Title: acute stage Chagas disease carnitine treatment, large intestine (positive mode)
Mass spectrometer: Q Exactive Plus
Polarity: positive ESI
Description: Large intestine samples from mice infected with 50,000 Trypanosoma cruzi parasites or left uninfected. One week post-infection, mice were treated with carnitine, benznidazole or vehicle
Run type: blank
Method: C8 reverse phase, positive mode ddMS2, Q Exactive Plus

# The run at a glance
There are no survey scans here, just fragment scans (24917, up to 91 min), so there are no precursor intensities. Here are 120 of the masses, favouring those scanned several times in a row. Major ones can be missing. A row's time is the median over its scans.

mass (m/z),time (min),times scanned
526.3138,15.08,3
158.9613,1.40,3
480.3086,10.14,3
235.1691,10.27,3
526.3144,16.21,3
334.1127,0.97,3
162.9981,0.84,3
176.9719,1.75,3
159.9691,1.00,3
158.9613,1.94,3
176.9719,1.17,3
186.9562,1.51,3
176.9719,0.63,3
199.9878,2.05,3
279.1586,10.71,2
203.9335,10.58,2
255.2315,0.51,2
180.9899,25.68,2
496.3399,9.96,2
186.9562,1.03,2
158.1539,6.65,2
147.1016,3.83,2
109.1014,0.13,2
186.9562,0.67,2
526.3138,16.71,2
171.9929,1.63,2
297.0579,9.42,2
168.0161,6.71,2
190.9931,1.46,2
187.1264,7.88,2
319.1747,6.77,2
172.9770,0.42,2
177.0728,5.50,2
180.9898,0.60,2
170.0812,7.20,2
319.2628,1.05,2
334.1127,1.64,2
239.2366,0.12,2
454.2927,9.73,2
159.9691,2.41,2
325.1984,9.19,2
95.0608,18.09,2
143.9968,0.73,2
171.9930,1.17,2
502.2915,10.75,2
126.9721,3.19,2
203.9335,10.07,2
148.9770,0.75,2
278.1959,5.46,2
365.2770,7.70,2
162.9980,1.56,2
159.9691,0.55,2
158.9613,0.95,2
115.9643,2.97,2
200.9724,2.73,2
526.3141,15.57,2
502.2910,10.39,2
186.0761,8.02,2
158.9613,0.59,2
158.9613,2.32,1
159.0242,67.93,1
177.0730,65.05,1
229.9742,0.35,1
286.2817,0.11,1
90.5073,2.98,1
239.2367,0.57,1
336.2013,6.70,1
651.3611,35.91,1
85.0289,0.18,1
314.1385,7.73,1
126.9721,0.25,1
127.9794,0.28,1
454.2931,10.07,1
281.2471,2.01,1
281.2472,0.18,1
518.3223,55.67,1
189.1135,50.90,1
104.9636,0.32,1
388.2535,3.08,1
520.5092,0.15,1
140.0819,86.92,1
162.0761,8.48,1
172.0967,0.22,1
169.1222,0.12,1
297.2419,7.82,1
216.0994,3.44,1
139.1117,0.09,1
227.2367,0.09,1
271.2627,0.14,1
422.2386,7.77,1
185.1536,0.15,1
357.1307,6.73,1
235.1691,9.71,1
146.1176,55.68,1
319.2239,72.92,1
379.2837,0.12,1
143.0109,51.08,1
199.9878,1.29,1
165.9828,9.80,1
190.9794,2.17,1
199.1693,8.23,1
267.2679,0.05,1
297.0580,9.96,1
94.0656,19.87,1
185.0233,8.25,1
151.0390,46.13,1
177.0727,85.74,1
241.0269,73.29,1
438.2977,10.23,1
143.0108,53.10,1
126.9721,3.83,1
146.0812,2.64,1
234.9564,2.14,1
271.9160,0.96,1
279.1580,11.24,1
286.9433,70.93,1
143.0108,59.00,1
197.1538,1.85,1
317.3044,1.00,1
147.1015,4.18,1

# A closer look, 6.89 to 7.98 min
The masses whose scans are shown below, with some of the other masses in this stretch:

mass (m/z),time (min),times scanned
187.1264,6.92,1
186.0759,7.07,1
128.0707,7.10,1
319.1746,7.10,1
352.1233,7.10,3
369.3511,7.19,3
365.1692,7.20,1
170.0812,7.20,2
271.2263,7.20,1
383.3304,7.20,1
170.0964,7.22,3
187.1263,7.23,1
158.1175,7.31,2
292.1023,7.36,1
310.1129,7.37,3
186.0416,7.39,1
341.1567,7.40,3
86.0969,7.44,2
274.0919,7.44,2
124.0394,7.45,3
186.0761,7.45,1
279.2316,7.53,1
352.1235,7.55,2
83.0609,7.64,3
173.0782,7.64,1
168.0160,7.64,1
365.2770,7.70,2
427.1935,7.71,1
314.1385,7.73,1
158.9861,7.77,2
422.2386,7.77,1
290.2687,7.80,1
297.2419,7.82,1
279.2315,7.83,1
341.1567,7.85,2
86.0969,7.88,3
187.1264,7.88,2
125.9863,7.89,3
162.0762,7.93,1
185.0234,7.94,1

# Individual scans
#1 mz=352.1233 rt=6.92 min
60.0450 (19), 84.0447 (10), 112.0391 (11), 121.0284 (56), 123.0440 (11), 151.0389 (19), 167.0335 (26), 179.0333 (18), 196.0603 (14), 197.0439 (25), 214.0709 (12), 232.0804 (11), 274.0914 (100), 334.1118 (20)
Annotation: Level 3: related to the [M+H]+ ion of Aceneuramic acid, CC(=O)NC(C(O)CC(=O)C(=O)O)C(O)C(O)C(O)CO, with +C2H2O (+42.0106 Da). So [M+H]+ of C13H21NO10. Suggests an acetyl group added.
Peak formulas, by exact mass: 274.0914: C11H16NO7+ (C2H6O3 lost); 214.0709: C9H12NO5+; 179.0333: C9H7O4+; 167.0335: C8H7O4+; 151.0389: C8H7O3+; 123.0440: C7H7O2+; 121.0284: C7H5O2+; 112.0391: C5H6NO2+; 84.0447: C4H6NO+; 60.0450: C2H6NO+

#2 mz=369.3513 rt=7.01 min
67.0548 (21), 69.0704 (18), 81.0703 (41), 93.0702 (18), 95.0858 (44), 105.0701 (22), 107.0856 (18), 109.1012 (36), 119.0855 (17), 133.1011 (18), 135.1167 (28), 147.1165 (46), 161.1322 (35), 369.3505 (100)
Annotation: Ion formula C27H45+; adduct and structure open. Confidence 1.00.
Peak formulas, by exact mass: 369.3505: precursor; 161.1322: C12H17+; 147.1165: C11H15+; 135.1167: C10H15+; 133.1011: C10H13+; 119.0855: C9H11+; 109.1012: C8H13+; 107.0856: C8H11+; 105.0701: C8H9+; 95.0858: C7H11+; 93.0702: C7H9+; 81.0703: C6H9+; 69.0704: C5H9+; 67.0548: C5H7+

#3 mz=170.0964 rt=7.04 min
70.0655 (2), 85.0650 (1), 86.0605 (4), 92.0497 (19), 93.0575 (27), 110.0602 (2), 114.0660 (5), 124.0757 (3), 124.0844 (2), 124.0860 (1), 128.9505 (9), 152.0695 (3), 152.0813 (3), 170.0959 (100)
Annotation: Ion formula C12H12N+; adduct and structure open. Confidence 1.00.
Peak formulas, by exact mass: 170.0959: precursor; 93.0575: C6H7N+•; 92.0497: C6H6N+ (C6H6 lost); 70.0655: C4H8N+

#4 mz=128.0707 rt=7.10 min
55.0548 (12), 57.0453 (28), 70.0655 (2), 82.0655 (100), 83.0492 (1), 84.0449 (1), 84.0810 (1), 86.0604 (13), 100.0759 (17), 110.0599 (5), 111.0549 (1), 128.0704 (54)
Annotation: Ion formula C6H10NO2+; adduct and structure open. Confidence 1.00.
Structure candidates, most likely first: 0.31 O=C(O)C1=NCCCC1 as [M+H]+; 0.07 Isoguvacine, O=C(O)C1=CCNCC1 as [M+H]+; 0.04 O=C(O)C1CCC(O)CN1 as [M+H-H2O]+; 0.04 4-Methylene-proline, C=C1CNC(C(=O)O)C1 as [M+H]+; 0.54 none of these
Peak formulas, by exact mass: 128.0704: precursor; 110.0599: C6H8NO+ (H2O lost); 100.0759: C5H10NO+ (CO lost); 86.0604: C4H8NO+ (C2H2O lost); 82.0655: C5H8N+ (CH2O2 lost); 55.0548: C4H7+ (C2H3NO2 lost)

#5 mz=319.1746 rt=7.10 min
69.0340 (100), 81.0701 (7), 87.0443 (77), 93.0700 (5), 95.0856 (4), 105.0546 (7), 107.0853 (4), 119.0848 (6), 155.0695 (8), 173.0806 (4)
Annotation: Ion C15H27O7+, likely [M+H]+ of C15H26O7; structure open. Confidence 0.79.
Structure candidates for C15H26O7 [M+H]+, most likely first: 0.18 CC(O)CC(=O)OC(C)CC(=O)OC(C)CC(=O)OC(C)C (in silico); 0.82 none of these
Peak formulas, by exact mass: 173.0806: C8H13O4+; 155.0695: C8H11O3+; 119.0848: C9H11+; 105.0546: C4H9O3+; 95.0856: C7H11+; 93.0700: C7H9+; 87.0443: C4H7O2+; 81.0701: C6H9+; 69.0340: C4H5O+

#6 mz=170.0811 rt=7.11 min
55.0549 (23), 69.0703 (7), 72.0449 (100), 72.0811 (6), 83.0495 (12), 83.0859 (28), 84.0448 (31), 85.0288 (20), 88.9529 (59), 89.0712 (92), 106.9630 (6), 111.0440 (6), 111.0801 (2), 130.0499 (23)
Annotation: Ion formula C8H12NO3+; adduct and structure open. Confidence 0.97.
Peak formulas, by exact mass: 130.0499: C5H8NO3+ (C3H4 lost); 111.0440: C6H7O2+ (C2H5NO lost); 85.0288: C4H5O2+ (C4H7NO lost); 84.0448: C4H6NO+ (C4H6O2 lost); 83.0859: C6H11+ (C2HNO3 lost); 83.0495: C5H7O+ (C3H5NO2 lost); 72.0811: C4H10N+ (C4H2O3 lost); 72.0449: C3H6NO+ (C5H6O2 lost); 69.0703: C5H9+; 55.0549: C4H7+

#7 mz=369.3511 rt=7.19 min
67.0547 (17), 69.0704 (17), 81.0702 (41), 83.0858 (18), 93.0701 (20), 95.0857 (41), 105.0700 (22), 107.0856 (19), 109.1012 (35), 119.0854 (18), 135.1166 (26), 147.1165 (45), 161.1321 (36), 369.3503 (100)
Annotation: Ion formula C27H45+; adduct and structure open. Confidence 1.00. Class: Steroids and steroid derivatives.
Peak formulas, by exact mass: 369.3503: precursor; 161.1321: C12H17+; 147.1165: C11H15+; 135.1166: C10H15+; 119.0854: C9H11+; 109.1012: C8H13+; 107.0856: C8H11+; 105.0700: C8H9+; 95.0857: C7H11+; 93.0701: C7H9+; 83.0858: C6H11+; 81.0702: C6H9+; 69.0704: C5H9+; 67.0547: C5H7+

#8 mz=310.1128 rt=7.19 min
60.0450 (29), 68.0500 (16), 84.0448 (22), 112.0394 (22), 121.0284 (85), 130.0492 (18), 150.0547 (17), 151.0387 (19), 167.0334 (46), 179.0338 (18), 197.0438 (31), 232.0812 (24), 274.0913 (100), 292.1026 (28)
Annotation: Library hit: N-acetylneuraminate; C11H19NO9; [M+H]+; CC(O)=NC1C(O)CC(O)(C(=O)O)OC1C(O)C(O)CO. Alternative with the same formula: Aceneuramic acid (CC(=O)NC(C(O)CC(=O)C(=O)O)C(O)C(O)C(O)CO).
Peak formulas, by exact mass: 292.1026: C11H18NO8+ (H2O lost); 274.0913: C11H16NO7+ (2 H2O lost); 232.0812: C9H14NO6+ (C2H6O3 lost); 197.0438: C9H9O5+; 179.0338: C9H7O4+; 167.0334: C8H7O4+; 151.0387: C8H7O3+; 150.0547: C8H8NO2+; 130.0492: C5H8NO3+; 121.0284: C7H5O2+; 112.0394: C5H6NO2+; 84.0448: C4H6NO+; 68.0500: C4H6N+; 60.0450: C2H6NO+

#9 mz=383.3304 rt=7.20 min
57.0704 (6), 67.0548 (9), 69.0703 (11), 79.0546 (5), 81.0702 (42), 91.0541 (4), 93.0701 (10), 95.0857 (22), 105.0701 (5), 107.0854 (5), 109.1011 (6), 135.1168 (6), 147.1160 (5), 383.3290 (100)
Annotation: Ion formula C27H43O+; adduct and structure open. Confidence 1.00.
Structure candidates for C27H42O [M+H]+, most likely first: 0.15 CC(C)CCCC(C)C1CCC2C3CCC4=CC(=O)C=CC4(C)C3CCC12C; 0.11 3,5-cholestadien-7-one, CC(C)CCCC(C)C1CCC2C3C(=O)C=C4C=CCCC4(C)C3CCC12C; 0.74 none of these
Peak formulas, by exact mass: 383.3290: precursor; 147.1160: C11H15+; 135.1168: C10H15+; 109.1011: C8H13+; 107.0854: C8H11+; 105.0701: C8H9+; 95.0857: C7H11+; 93.0701: C7H9+; 91.0541: C7H7+; 81.0702: C6H9+; 79.0546: C6H7+; 69.0703: C5H9+; 67.0548: C5H7+; 57.0704: C4H9+

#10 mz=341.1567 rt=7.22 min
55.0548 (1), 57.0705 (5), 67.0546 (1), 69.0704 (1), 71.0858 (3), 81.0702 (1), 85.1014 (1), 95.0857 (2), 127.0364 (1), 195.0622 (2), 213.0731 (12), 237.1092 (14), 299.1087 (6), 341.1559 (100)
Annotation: Ion C15H26NaO7+, likely [M+Na]+ of C15H26O7; structure open. Confidence 0.94.
Structure candidates for C15H26O7 [M+Na]+, most likely first: 0.08 CC(O)CC(=O)OC(C)CC(=O)OC(C)CC(=O)OC(C)C (in silico); 0.03 tripropyl 2-hydroxypropane-1,2,3-tricarboxylate, CCCOC(=O)CC(O)(CC(=O)OCCC)C(=O)OCCC; 0.89 none of these
Peak formulas, by exact mass: 341.1559: precursor; 237.1092: C11H18NaO4+; 213.0731: C8H14NaO5+; 195.0622: C8H12NaO4+; 127.0364: C4H8NaO3+; 95.0857: C7H11+; 85.1014: C6H13+; 81.0702: C6H9+; 71.0858: C5H11+; 69.0704: C5H9+; 67.0546: C5H7+; 57.0705: C4H9+; 55.0548: C4H7+

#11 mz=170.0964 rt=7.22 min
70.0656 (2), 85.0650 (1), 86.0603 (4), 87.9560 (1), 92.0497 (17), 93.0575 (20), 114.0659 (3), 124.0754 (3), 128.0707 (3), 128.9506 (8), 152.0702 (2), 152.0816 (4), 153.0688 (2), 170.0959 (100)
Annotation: Ion formula C12H12N+; adduct and structure open. Confidence 1.00. Class: Benzene and substituted derivatives.
Peak formulas, by exact mass: 170.0959: precursor; 93.0575: C6H7N+•; 92.0497: C6H6N+ (C6H6 lost); 70.0656: C4H8N+

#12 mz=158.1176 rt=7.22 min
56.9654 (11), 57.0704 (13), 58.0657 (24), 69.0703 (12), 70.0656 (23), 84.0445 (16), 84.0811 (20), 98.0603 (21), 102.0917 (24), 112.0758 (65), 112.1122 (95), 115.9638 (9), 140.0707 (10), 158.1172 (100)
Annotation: Ion C8H16NO2+, likely [M+H]+ of C8H15NO2; structure open. Confidence 0.78.
Peak formulas, by exact mass: 158.1172: precursor; 112.1122: C7H14N+ (CH2O2 lost); 112.0758: C6H10NO+ (C2H6O lost); 102.0917: C5H12NO+ (C3H4O lost); 98.0603: C5H8NO+ (C3H8O lost); 84.0811: C5H10N+ (C3H6O2 lost); 84.0445: C4H6NO+ (C4H10O lost); 70.0656: C4H8N+ (C4H8O2 lost); 69.0703: C5H9+ (C3H7NO2 lost); 58.0657: C3H8N+; 57.0704: C4H9+

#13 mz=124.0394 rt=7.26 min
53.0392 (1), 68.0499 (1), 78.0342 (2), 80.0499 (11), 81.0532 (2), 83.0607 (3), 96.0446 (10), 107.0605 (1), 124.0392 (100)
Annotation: C6H5NO2, seen as [M+H]+. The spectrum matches nicotinic acid, O=C(O)c1cccnc1 (MSI level 2). Could also be Isonicotinic acid (O=C(O)c1ccncc1).
Peak formulas, by exact mass: 124.0392: precursor; 96.0446: C5H6NO+ (CO lost); 80.0499: C5H6N+ (CO2 lost); 78.0342: C5H4N+ (CH2O2 lost); 68.0499: C4H6N+ (C2O2 lost); 53.0392: C4H5+ (C2HNO2 lost)

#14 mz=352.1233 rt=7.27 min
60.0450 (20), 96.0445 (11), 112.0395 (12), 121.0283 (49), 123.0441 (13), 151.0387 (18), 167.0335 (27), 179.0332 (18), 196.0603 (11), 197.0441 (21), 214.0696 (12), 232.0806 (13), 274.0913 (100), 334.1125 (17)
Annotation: Ion C13H22NO10+, likely [M+H]+ of C13H21NO10; structure open. Confidence 0.96. Class: Organooxygen compounds.
Structure candidates for C13H21NO10 [M+H]+, most likely first: 0.28 N-Acetyl-9-O-acetylneuraminic acid, CC(=O)NC1C(O)CC(O)(C(=O)O)OC1C(O)C(O)COC(C)=O; 0.12 CC(=O)NC1C(OC(C)=O)CC(O)(C(=O)O)OC1C(O)C(O)CO; 0.07 7-O-Acetyl-N-acetylneuraminic acid, CC(=O)NC1C(O)CC(O)(C(=O)O)OC1C(OC(C)=O)C(O)CO; 0.04 CC(=O)NC1C(O)CC(OC(C)=O)(C(=O)O)OC1C(O)C(O)CO; 0.03 CC(=O)N(C(C)=O)C1C(O)CC(O)(C(=O)O)OC1C(O)C(O)CO; 0.46 none of these
Peak formulas, by exact mass: 334.1125: C13H20NO9+ (H2O lost); 274.0913: C11H16NO7+ (C2H6O3 lost); 179.0332: C9H7O4+; 167.0335: C8H7O4+; 151.0387: C8H7O3+; 123.0441: C7H7O2+; 121.0283: C7H5O2+; 112.0395: C5H6NO2+; 96.0445: C5H6NO+; 60.0450: C2H6NO+

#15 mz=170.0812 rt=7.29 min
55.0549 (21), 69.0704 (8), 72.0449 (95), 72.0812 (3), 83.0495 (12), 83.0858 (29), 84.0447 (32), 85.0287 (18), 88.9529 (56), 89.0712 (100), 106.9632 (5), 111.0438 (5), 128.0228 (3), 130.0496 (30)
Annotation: Ion formula C8H12NO3+; adduct and structure open. Confidence 0.97.
Peak formulas, by exact mass: 130.0496: C5H8NO3+ (C3H4 lost); 111.0438: C6H7O2+ (C2H5NO lost); 85.0287: C4H5O2+ (C4H7NO lost); 84.0447: C4H6NO+ (C4H6O2 lost); 83.0858: C6H11+ (C2HNO3 lost); 83.0495: C5H7O+ (C3H5NO2 lost); 72.0449: C3H6NO+ (C5H6O2 lost); 69.0704: C5H9+; 55.0549: C4H7+

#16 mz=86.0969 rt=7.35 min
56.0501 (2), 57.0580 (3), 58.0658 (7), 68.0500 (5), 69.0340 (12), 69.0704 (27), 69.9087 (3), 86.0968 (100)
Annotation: Precursor loses NH3 to 69.0704, C2H4 to 58.0658. By mass alone: 69.0704 C5H9+. No confident formula. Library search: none.

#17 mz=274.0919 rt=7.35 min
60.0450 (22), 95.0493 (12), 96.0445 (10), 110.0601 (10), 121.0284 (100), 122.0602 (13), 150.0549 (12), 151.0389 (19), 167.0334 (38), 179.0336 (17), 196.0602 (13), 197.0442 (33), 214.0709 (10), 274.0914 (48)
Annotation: Ion formula C11H16NO7+; adduct and structure open. Confidence 1.00.
Peak formulas, by exact mass: 274.0914: precursor; 214.0709: C9H12NO5+ (C2H4O2 lost); 197.0442: C9H9O5+ (C2H7NO2 lost); 196.0602: C9H10NO4+ (C2H6O3 lost); 179.0336: C9H7O4+; 167.0334: C8H7O4+; 151.0389: C8H7O3+; 150.0549: C8H8NO2+; 122.0602: C7H8NO+; 121.0284: C7H5O2+; 110.0601: C6H8NO+; 96.0445: C5H6NO+; 95.0493: C6H7O+; 60.0450: C2H6NO+

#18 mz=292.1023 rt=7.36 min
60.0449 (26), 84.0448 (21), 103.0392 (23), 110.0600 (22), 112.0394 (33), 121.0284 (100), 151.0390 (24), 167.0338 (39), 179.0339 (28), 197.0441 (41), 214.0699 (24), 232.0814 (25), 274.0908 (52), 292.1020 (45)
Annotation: Ion formula C11H18NO8+; adduct and structure open. Confidence 1.00.
Peak formulas, by exact mass: 292.1020: precursor; 232.0814: C9H14NO6+ (C2H4O2 lost); 197.0441: C9H9O5+; 179.0339: C9H7O4+; 167.0338: C8H7O4+; 151.0390: C8H7O3+; 121.0284: C7H5O2+; 112.0394: C5H6NO2+; 110.0600: C6H8NO+; 103.0392: C4H7O3+; 84.0448: C4H6NO+; 60.0449: C2H6NO+

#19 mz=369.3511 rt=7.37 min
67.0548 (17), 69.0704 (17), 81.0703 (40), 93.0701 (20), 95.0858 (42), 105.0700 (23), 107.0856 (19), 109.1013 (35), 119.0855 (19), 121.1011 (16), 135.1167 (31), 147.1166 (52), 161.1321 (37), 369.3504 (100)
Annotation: Ion formula C27H45+; adduct and structure open. Confidence 1.00.
Peak formulas, by exact mass: 369.3504: precursor; 161.1321: C12H17+; 147.1166: C11H15+; 135.1167: C10H15+; 121.1011: C9H13+; 119.0855: C9H11+; 109.1013: C8H13+; 107.0856: C8H11+; 105.0700: C8H9+; 95.0858: C7H11+; 93.0701: C7H9+; 81.0703: C6H9+; 69.0704: C5H9+; 67.0548: C5H7+

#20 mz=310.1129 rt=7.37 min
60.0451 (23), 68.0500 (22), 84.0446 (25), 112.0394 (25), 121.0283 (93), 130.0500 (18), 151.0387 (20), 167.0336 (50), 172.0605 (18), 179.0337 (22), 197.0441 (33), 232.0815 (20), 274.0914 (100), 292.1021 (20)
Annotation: Level 2: N-acetylneuraminate | C11H19NO9 | [M+H]+ | CC(O)=NC1C(O)CC(O)(C(=O)O)OC1C(O)C(O)CO The spectrum does not separate it from Aceneuramic acid (CC(=O)NC(C(O)CC(=O)C(=O)O)C(O)C(O)C(O)CO).
Peak formulas, by exact mass: 292.1021: C11H18NO8+ (H2O lost); 274.0914: C11H16NO7+ (2 H2O lost); 232.0815: C9H14NO6+ (C2H6O3 lost); 197.0441: C9H9O5+; 179.0337: C9H7O4+; 172.0605: C7H10NO4+; 167.0336: C8H7O4+; 151.0387: C8H7O3+; 130.0500: C5H8NO3+; 121.0283: C7H5O2+; 112.0394: C5H6NO2+; 84.0446: C4H6NO+; 68.0500: C4H6N+; 60.0451: C2H6NO+

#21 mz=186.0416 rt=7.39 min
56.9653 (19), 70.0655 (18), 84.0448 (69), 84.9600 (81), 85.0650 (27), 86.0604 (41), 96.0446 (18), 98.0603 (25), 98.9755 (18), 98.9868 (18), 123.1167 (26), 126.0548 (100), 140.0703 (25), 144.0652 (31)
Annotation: By mass alone: 98.0603 C5H8NO+, 96.0446 C5H6NO+, 84.0448 C4H6NO+, 70.0655 C4H8N+. Commonly read as 84.0448 (glutamate or glutamine fragment), 70.0655 (proline immonium), though other structures fit. No confident formula. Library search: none.

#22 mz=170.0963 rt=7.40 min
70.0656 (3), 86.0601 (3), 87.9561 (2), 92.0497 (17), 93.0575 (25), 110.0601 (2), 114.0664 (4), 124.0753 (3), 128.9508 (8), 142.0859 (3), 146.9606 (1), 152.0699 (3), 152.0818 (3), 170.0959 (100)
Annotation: Ion formula C12H12N+; adduct and structure open. Confidence 1.00. Class: Benzene and substituted derivatives.
Peak formulas, by exact mass: 170.0959: precursor; 93.0575: C6H7N+•; 92.0497: C6H6N+ (C6H6 lost); 70.0656: C4H8N+

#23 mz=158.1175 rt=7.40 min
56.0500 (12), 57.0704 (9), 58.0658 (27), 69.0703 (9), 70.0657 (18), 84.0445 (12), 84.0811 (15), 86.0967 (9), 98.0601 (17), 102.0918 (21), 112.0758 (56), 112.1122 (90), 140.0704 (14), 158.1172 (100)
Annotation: Ion C8H16NO2+, likely [M+H]+ of C8H15NO2; structure open. Confidence 0.78.
Peak formulas, by exact mass: 158.1172: precursor; 112.1122: C7H14N+ (CH2O2 lost); 112.0758: C6H10NO+ (C2H6O lost); 102.0918: C5H12NO+ (C3H4O lost); 98.0601: C5H8NO+ (C3H8O lost); 86.0967: C5H12N+ (C3H4O2 lost); 84.0811: C5H10N+ (C3H6O2 lost); 84.0445: C4H6NO+ (C4H10O lost); 70.0657: C4H8N+ (C4H8O2 lost); 69.0703: C5H9+ (C3H7NO2 lost); 58.0658: C3H8N+; 57.0704: C4H9+; 56.0500: C3H6N+

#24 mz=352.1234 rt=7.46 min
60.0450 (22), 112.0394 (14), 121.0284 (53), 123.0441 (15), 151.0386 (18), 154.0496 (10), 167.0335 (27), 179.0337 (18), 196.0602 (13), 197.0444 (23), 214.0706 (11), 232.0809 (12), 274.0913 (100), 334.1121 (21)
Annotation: Level 3: related to the [M+H]+ ion of Aceneuramic acid, CC(=O)NC(C(O)CC(=O)C(=O)O)C(O)C(O)C(O)CO, with +C2H2O (+42.0106 Da). So [M+H]+ of C13H21NO10. Reads as an acetyl group added. The formula is firmer than the structure.
Peak formulas, by exact mass: 274.0913: C11H16NO7+ (C2H6O3 lost); 232.0809: C9H14NO6+; 214.0706: C9H12NO5+; 179.0337: C9H7O4+; 167.0335: C8H7O4+; 154.0496: C7H8NO3+; 151.0386: C8H7O3+; 123.0441: C7H7O2+; 121.0284: C7H5O2+; 112.0394: C5H6NO2+; 60.0450: C2H6NO+

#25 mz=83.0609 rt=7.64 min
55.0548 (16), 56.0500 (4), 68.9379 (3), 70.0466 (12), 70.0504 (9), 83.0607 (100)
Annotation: Precursor loses HCN to 56.0500. By mass alone: 55.0548 C4H7+. No confident formula. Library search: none.

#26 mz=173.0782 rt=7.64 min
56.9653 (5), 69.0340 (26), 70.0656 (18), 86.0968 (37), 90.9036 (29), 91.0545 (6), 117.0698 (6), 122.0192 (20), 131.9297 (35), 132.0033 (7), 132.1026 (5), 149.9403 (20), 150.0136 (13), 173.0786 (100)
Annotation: No confident formula. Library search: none.

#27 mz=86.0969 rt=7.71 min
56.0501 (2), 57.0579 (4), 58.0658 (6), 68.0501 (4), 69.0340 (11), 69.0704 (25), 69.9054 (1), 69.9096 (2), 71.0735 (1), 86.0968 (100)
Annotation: Precursor loses NH3 to 69.0704, C2H4 to 58.0658. By mass alone: 69.0704 C5H9+. No confident formula. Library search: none.

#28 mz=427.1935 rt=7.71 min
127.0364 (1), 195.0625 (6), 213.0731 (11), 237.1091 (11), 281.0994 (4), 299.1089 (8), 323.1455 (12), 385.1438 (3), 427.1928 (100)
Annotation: Ion C19H32NaO9+, likely [M+Na]+ of C19H32O9; structure open. Confidence 0.97.
Structure candidates for C19H32O9 [M+Na]+, most likely first: 0.20 CC(O)CC(=O)OC(C)CC(=O)OC(C)CC(=O)OC(C)CC(=O)OC(C)C (in silico); 0.80 none of these
Peak formulas, by exact mass: 427.1928: precursor; 281.0994: C12H18NaO6+; 237.1091: C11H18NaO4+; 213.0731: C8H14NaO5+; 195.0625: C8H12NaO4+; 127.0364: C4H8NaO3+

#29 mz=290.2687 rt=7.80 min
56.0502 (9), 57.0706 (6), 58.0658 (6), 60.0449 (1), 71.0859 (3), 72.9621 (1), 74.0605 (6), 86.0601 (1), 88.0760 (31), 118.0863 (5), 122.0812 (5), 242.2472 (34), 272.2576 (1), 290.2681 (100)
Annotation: Ion formula C16H36NO3+; adduct and structure open. Confidence 0.99.
Peak formulas, by exact mass: 290.2681: precursor; 242.2472: C15H32NO+ (CH4O2 lost); 122.0812: C4H12NO3+; 118.0863: C5H12NO2+; 88.0760: C4H10NO+; 74.0605: C3H8NO+; 71.0859: C5H11+; 58.0658: C3H8N+; 57.0706: C4H9+; 56.0502: C3H6N+

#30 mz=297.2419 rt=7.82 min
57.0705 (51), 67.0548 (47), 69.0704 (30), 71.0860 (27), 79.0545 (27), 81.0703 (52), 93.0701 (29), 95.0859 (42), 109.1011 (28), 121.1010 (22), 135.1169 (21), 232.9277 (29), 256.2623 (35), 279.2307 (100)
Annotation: Ion formula C18H33O3+; adduct and structure open. Confidence 1.00.
Peak formulas, by exact mass: 135.1169: C10H15+; 121.1010: C9H13+; 109.1011: C8H13+; 95.0859: C7H11+; 93.0701: C7H9+; 81.0703: C6H9+; 79.0545: C6H7+; 71.0860: C5H11+; 69.0704: C5H9+; 67.0548: C5H7+; 57.0705: C4H9+

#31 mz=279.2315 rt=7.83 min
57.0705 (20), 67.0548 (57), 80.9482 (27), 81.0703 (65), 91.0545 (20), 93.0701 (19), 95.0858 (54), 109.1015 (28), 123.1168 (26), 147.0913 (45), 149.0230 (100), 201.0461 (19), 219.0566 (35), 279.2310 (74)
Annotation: Ion formula C18H31O2+; adduct and structure open. Confidence 1.00. Class: Fatty Acyls.
Peak formulas, by exact mass: 279.2310: precursor; 123.1168: C9H15+; 109.1015: C8H13+; 95.0858: C7H11+; 93.0701: C7H9+; 91.0545: C7H7+; 81.0703: C6H9+; 67.0548: C5H7+; 57.0705: C4H9+

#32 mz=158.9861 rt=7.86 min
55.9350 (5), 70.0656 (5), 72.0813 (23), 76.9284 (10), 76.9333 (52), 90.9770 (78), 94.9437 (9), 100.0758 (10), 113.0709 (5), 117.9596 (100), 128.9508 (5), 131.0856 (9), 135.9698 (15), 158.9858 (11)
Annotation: Reads as inorganic or metal-containing ion. Confidence 0.80.

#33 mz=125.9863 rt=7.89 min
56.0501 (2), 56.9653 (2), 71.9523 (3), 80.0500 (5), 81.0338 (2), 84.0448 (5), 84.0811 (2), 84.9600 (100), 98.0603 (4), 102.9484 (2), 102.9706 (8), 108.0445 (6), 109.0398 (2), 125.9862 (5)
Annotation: Likely calcium adduct ion: CaC3H4NO2+. Confidence 0.65.

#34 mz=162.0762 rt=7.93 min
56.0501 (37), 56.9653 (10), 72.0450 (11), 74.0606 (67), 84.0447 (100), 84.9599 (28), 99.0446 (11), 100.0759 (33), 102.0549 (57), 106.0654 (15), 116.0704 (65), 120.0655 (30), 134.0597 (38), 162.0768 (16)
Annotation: Ion C6H12NO4+, likely [M+H]+ of C6H11NO4; structure open. Confidence 0.94.
Structure candidates for C6H11NO4 [M+H]+, most likely first: 0.07 Glutamic acid gamma methyl ester, COC(=O)CCC(N)C(=O)O; 0.05 N-acetyl-threonine, CC(=O)NC(C(=O)O)C(C)O; 0.05 O-acetyl-threonine, CC(=O)OC(C)C(N)C(=O)O; 0.83 none of these
Peak formulas, by exact mass: 162.0768: precursor; 120.0655: C4H10NO3+ (C2H2O lost); 116.0704: C5H10NO2+ (CH2O2 lost); 102.0549: C4H8NO2+ (C2H4O2 lost); 100.0759: C5H10NO+ (CH2O3 lost); 99.0446: C5H7O2+ (CH5NO2 lost); 84.0447: C4H6NO+ (C2H6O3 lost); 74.0606: C3H8NO+ (C3H4O3 lost); 72.0450: C3H6NO+ (C3H6O3 lost); 56.0501: C3H6N+

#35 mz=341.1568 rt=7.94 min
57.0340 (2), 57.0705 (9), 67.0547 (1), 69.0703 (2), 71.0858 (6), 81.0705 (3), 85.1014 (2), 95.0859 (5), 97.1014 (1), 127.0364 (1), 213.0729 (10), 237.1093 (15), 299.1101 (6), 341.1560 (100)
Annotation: Ion formula probably C15H26NaO7+. This spectrum alone may not be enough to confirm it. Confidence 0.63.
Peak formulas, by exact mass: 341.1560: precursor; 299.1101: C12H20NaO7+ (C3H6 lost); 237.1093: C11H18NaO4+; 213.0729: C8H14NaO5+; 127.0364: C4H8NaO3+; 97.1014: C7H13+; 95.0859: C7H11+; 85.1014: C6H13+; 81.0705: C6H9+; 71.0858: C5H11+; 69.0703: C5H9+; 67.0547: C5H7+; 57.0705: C4H9+; 57.0340: C3H5O+

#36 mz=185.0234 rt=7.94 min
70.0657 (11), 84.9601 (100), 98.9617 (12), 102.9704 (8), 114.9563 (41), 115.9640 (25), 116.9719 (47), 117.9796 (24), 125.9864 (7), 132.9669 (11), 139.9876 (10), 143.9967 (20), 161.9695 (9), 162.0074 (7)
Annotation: Reads as inorganic or metal-containing ion. Confidence 0.80.

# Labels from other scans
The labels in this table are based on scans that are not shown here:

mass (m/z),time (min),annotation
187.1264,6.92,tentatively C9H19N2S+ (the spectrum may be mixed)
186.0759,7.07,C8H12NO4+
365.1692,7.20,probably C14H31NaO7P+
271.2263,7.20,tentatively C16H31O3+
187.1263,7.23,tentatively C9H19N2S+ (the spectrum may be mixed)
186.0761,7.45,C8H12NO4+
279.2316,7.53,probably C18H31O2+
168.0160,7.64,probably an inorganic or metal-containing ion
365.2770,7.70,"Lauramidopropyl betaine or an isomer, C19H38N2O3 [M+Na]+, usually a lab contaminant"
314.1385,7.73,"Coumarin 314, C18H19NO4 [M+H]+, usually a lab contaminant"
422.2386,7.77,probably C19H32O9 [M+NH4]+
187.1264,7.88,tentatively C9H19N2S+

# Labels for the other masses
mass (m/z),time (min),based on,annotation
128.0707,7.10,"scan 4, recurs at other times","C6H10NO2+ (perhaps background, or a peak's tail)"
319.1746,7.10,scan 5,probably C15H26O7 [M+H]+
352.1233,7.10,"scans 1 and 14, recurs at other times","probably C13H21NO10 [M+H]+ (perhaps background, or a peak's tail)"
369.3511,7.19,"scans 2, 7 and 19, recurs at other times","C27H45+ (perhaps background, or a peak's tail)"
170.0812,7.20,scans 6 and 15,C8H12NO3+
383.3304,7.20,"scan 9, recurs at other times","C27H43O+ (perhaps background, or a peak's tail)"
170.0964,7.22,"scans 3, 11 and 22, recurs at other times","C12H12N+ (perhaps background, or a peak's tail)"
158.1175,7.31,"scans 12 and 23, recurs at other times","probably C8H15NO2 [M+H]+ (perhaps background, or a peak's tail)"
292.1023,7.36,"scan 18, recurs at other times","C11H18NO8+ (perhaps background, or a peak's tail)"
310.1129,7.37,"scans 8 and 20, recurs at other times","putatively N-acetylneuraminate or an isomer, C11H19NO9 [M+H]+ (perhaps background, or a peak's tail)"
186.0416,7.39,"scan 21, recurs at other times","no label (perhaps background, or a peak's tail)"
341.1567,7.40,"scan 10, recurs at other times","probably C15H26O7 [M+Na]+ (perhaps background, or a peak's tail)"
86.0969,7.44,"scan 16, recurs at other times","no label (perhaps background, or a peak's tail)"
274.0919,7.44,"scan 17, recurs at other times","C11H16NO7+ (perhaps background, or a peak's tail)"
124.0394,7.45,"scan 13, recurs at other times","putatively nicotinic acid or an isomer, C6H5NO2 [M+H]+ (perhaps background, or a peak's tail)"
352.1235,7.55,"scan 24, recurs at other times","probably C13H21NO10 [M+H]+ (perhaps background, or a peak's tail)"
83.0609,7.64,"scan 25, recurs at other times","no label (perhaps background, or a peak's tail)"
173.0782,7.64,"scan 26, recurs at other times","no label (perhaps background, or a peak's tail)"
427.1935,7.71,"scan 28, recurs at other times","probably C19H32O9 [M+Na]+ (perhaps background, or a peak's tail)"
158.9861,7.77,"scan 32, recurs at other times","probably an inorganic or metal-containing ion (perhaps background, or a peak's tail)"
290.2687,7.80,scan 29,C16H36NO3+
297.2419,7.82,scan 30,C18H33O3+
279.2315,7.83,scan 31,C18H31O2+
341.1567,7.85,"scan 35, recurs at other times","tentatively C15H26NaO7+ (perhaps background, or a peak's tail)"
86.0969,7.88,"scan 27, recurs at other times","no label (perhaps background, or a peak's tail)"
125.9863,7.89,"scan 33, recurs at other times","probably a calcium adduct ion (perhaps background, or a peak's tail)"
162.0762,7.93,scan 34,probably C6H11NO4 [M+H]+
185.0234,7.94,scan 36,probably an inorganic or metal-containing ion